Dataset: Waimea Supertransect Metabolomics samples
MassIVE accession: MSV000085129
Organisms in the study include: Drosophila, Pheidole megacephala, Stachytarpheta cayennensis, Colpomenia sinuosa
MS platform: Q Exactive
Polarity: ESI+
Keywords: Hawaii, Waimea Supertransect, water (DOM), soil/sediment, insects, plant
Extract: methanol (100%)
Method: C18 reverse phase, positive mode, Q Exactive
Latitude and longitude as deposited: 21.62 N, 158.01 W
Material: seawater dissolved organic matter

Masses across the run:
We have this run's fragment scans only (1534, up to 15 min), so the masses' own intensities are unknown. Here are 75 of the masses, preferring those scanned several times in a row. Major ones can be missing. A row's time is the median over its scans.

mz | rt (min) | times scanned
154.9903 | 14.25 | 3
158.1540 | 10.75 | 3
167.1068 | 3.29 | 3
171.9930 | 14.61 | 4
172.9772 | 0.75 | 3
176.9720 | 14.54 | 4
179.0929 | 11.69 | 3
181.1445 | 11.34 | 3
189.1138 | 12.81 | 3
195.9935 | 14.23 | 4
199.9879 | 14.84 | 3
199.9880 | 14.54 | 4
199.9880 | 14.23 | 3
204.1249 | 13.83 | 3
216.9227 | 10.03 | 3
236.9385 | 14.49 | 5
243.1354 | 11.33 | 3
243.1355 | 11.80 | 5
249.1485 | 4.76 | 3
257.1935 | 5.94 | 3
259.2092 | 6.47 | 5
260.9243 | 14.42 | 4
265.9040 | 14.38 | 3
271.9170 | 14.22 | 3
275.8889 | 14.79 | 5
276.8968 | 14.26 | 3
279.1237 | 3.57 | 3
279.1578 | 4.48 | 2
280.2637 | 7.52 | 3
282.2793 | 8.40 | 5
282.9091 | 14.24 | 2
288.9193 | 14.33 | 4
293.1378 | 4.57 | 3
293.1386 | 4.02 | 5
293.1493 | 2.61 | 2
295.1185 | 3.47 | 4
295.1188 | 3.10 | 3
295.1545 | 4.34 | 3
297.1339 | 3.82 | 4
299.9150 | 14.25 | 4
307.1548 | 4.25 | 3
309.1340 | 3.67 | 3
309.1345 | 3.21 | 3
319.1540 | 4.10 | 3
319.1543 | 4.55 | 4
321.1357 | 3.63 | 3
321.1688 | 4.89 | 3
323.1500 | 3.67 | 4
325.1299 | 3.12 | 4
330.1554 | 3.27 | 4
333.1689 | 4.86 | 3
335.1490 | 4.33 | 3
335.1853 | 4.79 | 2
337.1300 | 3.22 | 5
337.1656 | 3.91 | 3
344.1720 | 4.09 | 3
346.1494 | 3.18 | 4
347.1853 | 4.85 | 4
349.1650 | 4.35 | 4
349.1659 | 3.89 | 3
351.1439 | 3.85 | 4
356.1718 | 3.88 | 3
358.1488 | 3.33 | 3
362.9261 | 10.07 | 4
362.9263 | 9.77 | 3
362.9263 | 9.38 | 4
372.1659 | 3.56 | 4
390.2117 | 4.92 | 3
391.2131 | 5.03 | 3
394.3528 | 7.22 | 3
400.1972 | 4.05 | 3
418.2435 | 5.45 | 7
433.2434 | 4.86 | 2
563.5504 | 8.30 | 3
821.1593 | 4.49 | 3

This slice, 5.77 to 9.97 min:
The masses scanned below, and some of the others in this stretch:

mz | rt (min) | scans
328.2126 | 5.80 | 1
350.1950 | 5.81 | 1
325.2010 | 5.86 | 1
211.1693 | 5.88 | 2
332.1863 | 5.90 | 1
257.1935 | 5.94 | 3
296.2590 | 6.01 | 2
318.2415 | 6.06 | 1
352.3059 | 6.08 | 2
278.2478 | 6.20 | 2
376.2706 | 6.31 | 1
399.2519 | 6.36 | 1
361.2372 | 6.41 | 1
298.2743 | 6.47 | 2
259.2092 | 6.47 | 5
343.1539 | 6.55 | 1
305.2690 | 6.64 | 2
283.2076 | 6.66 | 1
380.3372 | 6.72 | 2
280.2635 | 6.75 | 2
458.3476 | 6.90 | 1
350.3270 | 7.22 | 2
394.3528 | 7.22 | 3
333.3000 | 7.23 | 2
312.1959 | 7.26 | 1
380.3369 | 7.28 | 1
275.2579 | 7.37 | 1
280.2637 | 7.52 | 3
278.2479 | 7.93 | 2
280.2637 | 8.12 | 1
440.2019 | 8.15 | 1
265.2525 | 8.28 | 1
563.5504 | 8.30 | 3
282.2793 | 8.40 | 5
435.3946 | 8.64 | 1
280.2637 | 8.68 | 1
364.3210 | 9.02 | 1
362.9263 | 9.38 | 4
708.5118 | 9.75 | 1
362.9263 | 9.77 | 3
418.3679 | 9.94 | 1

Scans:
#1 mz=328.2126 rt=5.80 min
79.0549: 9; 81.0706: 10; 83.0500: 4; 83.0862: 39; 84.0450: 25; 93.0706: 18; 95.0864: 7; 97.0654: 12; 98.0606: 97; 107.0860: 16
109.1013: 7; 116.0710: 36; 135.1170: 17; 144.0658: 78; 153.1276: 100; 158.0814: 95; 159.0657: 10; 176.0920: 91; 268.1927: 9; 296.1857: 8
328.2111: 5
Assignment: Composition C17H30NO5+; not identified further.
Peaks:
  328.2111 precursor
  268.1927 C15H26NO3+ loss of C2H4O2
  176.0920 C7H14NO4+ loss of C10H16O
  159.0657 C7H11O4+ loss of C10H19NO
  158.0814 C7H12NO3+ loss of C10H18O2
  153.1276 C10H17O+ loss of C7H13NO4
  144.0658 C6H10NO3+ loss of C11H20O2
  135.1170 C10H15+ loss of C7H15NO5
  116.0710 C5H10NO2+
  109.1013 C8H13+
  107.0860 C8H11+
  98.0606 C5H8NO+
  97.0654 C6H9O+
  95.0864 C7H11+
  93.0706 C7H9+
  84.0450 C4H6NO+
  83.0862 C6H11+
  83.0500 C5H7O+
  81.0706 C6H9+
  79.0549 C6H7+

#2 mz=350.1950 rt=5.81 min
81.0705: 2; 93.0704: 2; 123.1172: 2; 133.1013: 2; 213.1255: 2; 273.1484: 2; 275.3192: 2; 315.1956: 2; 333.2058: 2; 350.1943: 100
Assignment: Likely formula C17H29NO5 ([M+Na]+, ion C17H29NNaO5+). This ion alone may not settle the call.
Peaks:
  350.1943 precursor
  273.1484 C15H22NaO3+ loss of C2H7NO2
  213.1255 C13H18NaO+ loss of C4H11NO4
  133.1013 C10H13+
  123.1172 C9H15+
  93.0704 C7H9+
  81.0705 C6H9+

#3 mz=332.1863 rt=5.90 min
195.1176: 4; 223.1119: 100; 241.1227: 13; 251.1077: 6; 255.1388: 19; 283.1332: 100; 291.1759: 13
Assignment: Likely formula C19H22O4 ([M+NH4]+, ion C19H26NO4+).
Peaks:
  283.1332 C18H19O3+
  255.1388 C17H19O2+ loss of C2H7NO2
  251.1077 C17H15O2+
  241.1227 C16H17O2+ loss of C3H9NO2
  223.1119 C16H15O+
  195.1176 C15H15+ loss of C4H11NO4

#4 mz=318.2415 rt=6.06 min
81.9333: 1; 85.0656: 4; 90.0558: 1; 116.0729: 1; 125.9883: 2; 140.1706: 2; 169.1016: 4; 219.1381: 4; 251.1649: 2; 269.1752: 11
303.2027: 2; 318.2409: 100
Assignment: Composition C18H33NNaO2+; not identified further. This ion alone may not settle the call.

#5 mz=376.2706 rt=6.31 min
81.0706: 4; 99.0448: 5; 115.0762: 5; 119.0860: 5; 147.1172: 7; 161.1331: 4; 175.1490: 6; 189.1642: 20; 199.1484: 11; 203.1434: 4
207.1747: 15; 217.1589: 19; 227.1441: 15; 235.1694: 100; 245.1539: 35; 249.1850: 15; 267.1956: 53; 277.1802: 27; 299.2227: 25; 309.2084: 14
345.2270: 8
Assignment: Tentative formulas, best first: C19H38NO6+, score 0.09. By mass alone: 147.1172 C11H15+, 115.0762 C6H11O2+.

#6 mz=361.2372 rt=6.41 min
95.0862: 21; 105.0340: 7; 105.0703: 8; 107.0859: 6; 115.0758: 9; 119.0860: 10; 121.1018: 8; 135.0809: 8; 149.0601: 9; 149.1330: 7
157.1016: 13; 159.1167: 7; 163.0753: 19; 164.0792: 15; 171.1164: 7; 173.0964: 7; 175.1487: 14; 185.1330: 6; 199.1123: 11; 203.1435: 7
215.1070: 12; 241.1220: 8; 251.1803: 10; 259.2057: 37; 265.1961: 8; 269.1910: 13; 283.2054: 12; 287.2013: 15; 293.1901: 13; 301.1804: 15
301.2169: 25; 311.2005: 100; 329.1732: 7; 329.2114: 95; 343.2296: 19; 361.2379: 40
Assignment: Composition C22H33O4+; not identified further.
Peaks:
  361.2379 precursor
  343.2296 C22H31O3+ loss of H2O
  329.2114 C21H29O3+ loss of CH4O
  301.2169 C20H29O2+ loss of C2H4O2
  301.1804 C19H25O3+ loss of C3H8O
  293.1901 C21H25O+
  287.2013 C19H27O2+ loss of C3H6O2
  269.1910 C19H25O+ loss of C3H8O3
  265.1961 C20H25+
  259.2057 C18H27O+ loss of C4H6O3
  251.1803 C19H23+
  215.1070 C14H15O2+ loss of C8H18O2
  203.1435 C14H19O+ loss of C8H14O3
  199.1123 C14H15O+ loss of C8H18O3
  185.1330 C14H17+ loss of C8H16O4
  175.1487 C13H19+ loss of C9H14O4
  173.0964 C12H13O+ loss of C10H20O3
  163.0753 C10H11O2+ loss of C12H22O2
  159.1167 C12H15+
  157.1016 C12H13+
  149.1330 C11H17+
  149.0601 C9H9O2+
  135.0809 C9H11O+
  121.1018 C9H13+
  119.0860 C9H11+
  115.0758 C6H11O2+
  107.0859 C8H11+
  105.0703 C8H9+
  105.0340 C7H5O+
  95.0862 C7H11+

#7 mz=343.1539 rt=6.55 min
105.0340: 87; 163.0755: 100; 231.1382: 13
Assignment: Composition C20H23O5+; not identified further.
Peaks:
  231.1382 C15H19O2+ loss of C5H4O3
  163.0755 C10H11O2+ loss of C10H12O3
  105.0340 C7H5O+

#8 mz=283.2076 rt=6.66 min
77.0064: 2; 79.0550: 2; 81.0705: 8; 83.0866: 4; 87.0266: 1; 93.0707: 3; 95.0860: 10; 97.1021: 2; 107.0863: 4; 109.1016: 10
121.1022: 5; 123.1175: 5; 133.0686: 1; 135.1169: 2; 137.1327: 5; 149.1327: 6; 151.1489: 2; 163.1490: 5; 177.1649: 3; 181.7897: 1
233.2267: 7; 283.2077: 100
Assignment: By mass alone: 163.1490 C12H19+, 151.1489 C11H19+, 149.1327 C11H17+, 137.1327 C10H17+, 135.1169 C10H15+, 123.1175 C9H15+, 121.1022 C9H13+, 109.1016 C8H13+, 107.0863 C8H11+, 97.1021 C7H13+, 95.0860 C7H11+, 93.0707 C7H9+, 83.0866 C6H11+, 81.0705 C6H9+, 79.0550 C6H7+.

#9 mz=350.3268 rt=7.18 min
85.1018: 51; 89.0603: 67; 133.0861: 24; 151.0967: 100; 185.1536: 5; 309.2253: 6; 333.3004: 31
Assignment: [M+NH4]+ of C19H40O4; a weak lead is 2-[2-(2-tridecoxyethoxy)ethoxy]ethanol, CCCCCCCCCCCCCOCCOCCOCCO or something close to it. Class: Organooxygen compounds.
Peaks:
  333.3004 C19H41O4+ loss of NH3
  185.1536 C11H21O2+
  151.0967 C6H15O4+ loss of C13H29N
  85.1018 C6H13+

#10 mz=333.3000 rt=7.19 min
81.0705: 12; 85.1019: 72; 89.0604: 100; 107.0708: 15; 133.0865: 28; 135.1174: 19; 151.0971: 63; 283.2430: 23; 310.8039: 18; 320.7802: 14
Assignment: Elutes with scan 9, and the two masses fit one molecule, C19H40O4, as [M+NH4]+ there and [M+H]+ here. So this ion is probably C19H41O4+.
Peaks:
  151.0971 C6H15O4+ loss of C13H26
  135.1174 C10H15+
  107.0708 C4H11O3+
  85.1019 C6H13+
  81.0705 C6H9+
Possible structures for C19H40O4 [M+H]+ (probability):
  55% 2-[2-(2-tridecoxyethoxy)ethoxy]ethanol, CCCCCCCCCCCCCOCCOCCOCCO
  4% 2-[2-[2-(11-methyldodecoxy)ethoxy]ethoxy]ethanol, CC(C)CCCCCCCCCCOCCOCCOCCO
  41% something else

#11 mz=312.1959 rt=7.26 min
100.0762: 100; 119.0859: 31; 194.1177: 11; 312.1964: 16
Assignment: Likely formula C20H25NO2 ([M+H]+, ion C20H26NO2+).
Peaks:
  312.1964 precursor
  194.1177 C11H16NO2+ loss of C9H10
  119.0859 C9H11+ loss of C11H15NO2
  100.0762 C5H10NO+
Possible structures for C20H25NO2 [M+H]+ (probability):
  15% [4-(2-phenylpropan-2-yl)phenyl] N,N-diethylcarbamate, CCN(CC)C(=O)Oc1ccc(C(C)(C)c2ccccc2)cc1
  85% something else

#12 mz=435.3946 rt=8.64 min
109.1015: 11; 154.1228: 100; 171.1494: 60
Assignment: Composition C27H51N2O2+; not identified further.
Peaks:
  171.1494 C9H19N2O+
  154.1228 C9H16NO+
  109.1015 C8H13+

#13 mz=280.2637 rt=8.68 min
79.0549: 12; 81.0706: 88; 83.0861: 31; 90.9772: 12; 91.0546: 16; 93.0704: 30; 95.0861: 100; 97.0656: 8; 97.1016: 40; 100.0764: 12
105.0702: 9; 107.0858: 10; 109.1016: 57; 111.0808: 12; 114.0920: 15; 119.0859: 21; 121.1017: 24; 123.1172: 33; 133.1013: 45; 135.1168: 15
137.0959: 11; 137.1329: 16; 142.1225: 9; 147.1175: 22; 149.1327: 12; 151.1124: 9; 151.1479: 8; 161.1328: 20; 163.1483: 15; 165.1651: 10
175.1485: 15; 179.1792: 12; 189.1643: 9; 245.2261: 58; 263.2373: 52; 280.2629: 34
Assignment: Probably FA 18:2 amide, C18H33NO, as [M+H]+.
Peaks:
  280.2629 precursor
  263.2373 C18H31O+ loss of NH3
  165.1651 C12H21+ loss of C6H13NO
  163.1483 C12H19+ loss of C6H15NO
  151.1479 C11H19+ loss of C7H15NO
  151.1124 C10H15O+ loss of C8H19N
  149.1327 C11H17+ loss of C7H17NO
  147.1175 C11H15+
  142.1225 C8H16NO+ loss of C10H18
  137.1329 C10H17+ loss of C8H17NO
  137.0959 C9H13O+ loss of C9H21N
  135.1168 C10H15+ loss of C8H19NO
  133.1013 C10H13+
  123.1172 C9H15+ loss of C9H19NO
  121.1017 C9H13+ loss of C9H21NO
  119.0859 C9H11+
  114.0920 C6H12NO+ loss of C12H22
  111.0808 C7H11O+ loss of C11H23N
  109.1016 C8H13+ loss of C10H21NO
  107.0858 C8H11+ loss of C10H23NO
  105.0702 C8H9+
  100.0764 C5H10NO+ loss of C13H24
  97.1016 C7H13+ loss of C11H21NO
  97.0656 C6H9O+ loss of C12H25N
  95.0861 C7H11+ loss of C11H23NO
  93.0704 C7H9+ loss of C11H25NO
  91.0546 C7H7+
  83.0861 C6H11+ loss of C12H23NO
  81.0706 C6H9+ loss of C12H25NO
  79.0549 C6H7+

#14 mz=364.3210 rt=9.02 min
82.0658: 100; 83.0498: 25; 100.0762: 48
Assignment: Composition C23H42NO2+; not identified further.
Peaks:
  100.0762 C5H10NO+
  83.0498 C5H7O+
  82.0658 C5H8N+

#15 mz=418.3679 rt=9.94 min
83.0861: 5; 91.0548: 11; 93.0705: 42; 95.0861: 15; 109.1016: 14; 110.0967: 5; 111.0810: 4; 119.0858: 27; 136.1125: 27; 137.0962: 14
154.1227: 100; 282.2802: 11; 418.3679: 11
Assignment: Best ion formula, uncertain: C27H48NO2+.
Peaks:
  418.3679 precursor
  282.2802 C18H36NO+ loss of C9H12O
  154.1227 C9H16NO+
  137.0962 C9H13O+
  136.1125 C9H14N+
  119.0858 C9H11+
  111.0810 C7H11O+
  110.0967 C7H12N+
  109.1016 C8H13+
  95.0861 C7H11+
  93.0705 C7H9+
  91.0548 C7H7+
  83.0861 C6H11+

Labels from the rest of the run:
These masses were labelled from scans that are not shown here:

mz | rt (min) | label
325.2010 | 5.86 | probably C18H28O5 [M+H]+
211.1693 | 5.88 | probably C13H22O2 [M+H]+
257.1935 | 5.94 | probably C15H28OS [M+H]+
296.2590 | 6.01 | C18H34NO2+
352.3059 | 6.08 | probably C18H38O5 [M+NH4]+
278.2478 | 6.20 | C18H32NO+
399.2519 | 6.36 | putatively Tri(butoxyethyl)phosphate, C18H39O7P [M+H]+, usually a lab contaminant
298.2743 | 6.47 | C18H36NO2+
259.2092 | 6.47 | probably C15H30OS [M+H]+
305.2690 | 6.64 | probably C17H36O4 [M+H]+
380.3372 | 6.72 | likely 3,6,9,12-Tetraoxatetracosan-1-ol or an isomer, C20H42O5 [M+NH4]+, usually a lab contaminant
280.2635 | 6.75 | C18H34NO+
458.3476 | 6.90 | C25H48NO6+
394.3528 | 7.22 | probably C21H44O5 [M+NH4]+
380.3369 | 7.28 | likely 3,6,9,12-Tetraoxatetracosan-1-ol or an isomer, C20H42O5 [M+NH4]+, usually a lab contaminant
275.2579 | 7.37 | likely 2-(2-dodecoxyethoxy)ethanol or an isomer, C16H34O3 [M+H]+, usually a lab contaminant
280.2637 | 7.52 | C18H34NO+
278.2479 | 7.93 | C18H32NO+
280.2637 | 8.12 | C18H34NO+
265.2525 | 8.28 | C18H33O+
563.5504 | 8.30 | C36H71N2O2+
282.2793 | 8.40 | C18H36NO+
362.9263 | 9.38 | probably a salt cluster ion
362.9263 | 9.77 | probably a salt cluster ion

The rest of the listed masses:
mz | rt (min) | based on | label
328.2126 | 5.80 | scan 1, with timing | probably [M+H]+ of the molecule that gives 350.1950 (C17H29NO5)
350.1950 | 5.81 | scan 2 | probably C17H29NO5 [M+Na]+
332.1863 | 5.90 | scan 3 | probably C19H22O4 [M+NH4]+
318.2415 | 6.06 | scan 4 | probably C18H33NNaO2+
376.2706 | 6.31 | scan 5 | unlabelled
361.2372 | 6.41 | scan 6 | C22H33O4+
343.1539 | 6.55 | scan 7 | C20H23O5+
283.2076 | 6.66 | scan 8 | unlabelled
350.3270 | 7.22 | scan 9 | tentatively 2-[2-(2-tridecoxyethoxy)ethoxy]ethanol or an isomer, C19H40O4 [M+NH4]+, usually a lab contaminant
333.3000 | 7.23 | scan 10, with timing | probably [M+H]+ of the molecule that gives 350.3270 (tentatively 2-[2-(2-tridecoxyethoxy)ethoxy]ethanol or an isomer), usually a lab contaminant
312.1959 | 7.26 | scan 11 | probably C20H25NO2 [M+H]+
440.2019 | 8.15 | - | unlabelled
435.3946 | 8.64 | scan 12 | C27H51N2O2+
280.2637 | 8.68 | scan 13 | likely FA 18:2 amide, C18H33NO [M+H]+
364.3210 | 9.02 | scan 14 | C23H42NO2+
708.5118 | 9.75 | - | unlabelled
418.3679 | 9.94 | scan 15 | tentatively C27H48NO2+

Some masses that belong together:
- At 5.81 min, 2 masses probably come from one molecule, C17H29NO5: 350.1950 [M+Na]+ and 328.2126 [M+H]+.
- At 7.22 min, 2 masses probably come from one molecule, tentatively 2-[2-(2-tridecoxyethoxy)ethoxy]ethanol or an isomer (C19H40O4), usually a lab contaminant: 350.3270 [M+NH4]+ and 333.3000 [M+H]+.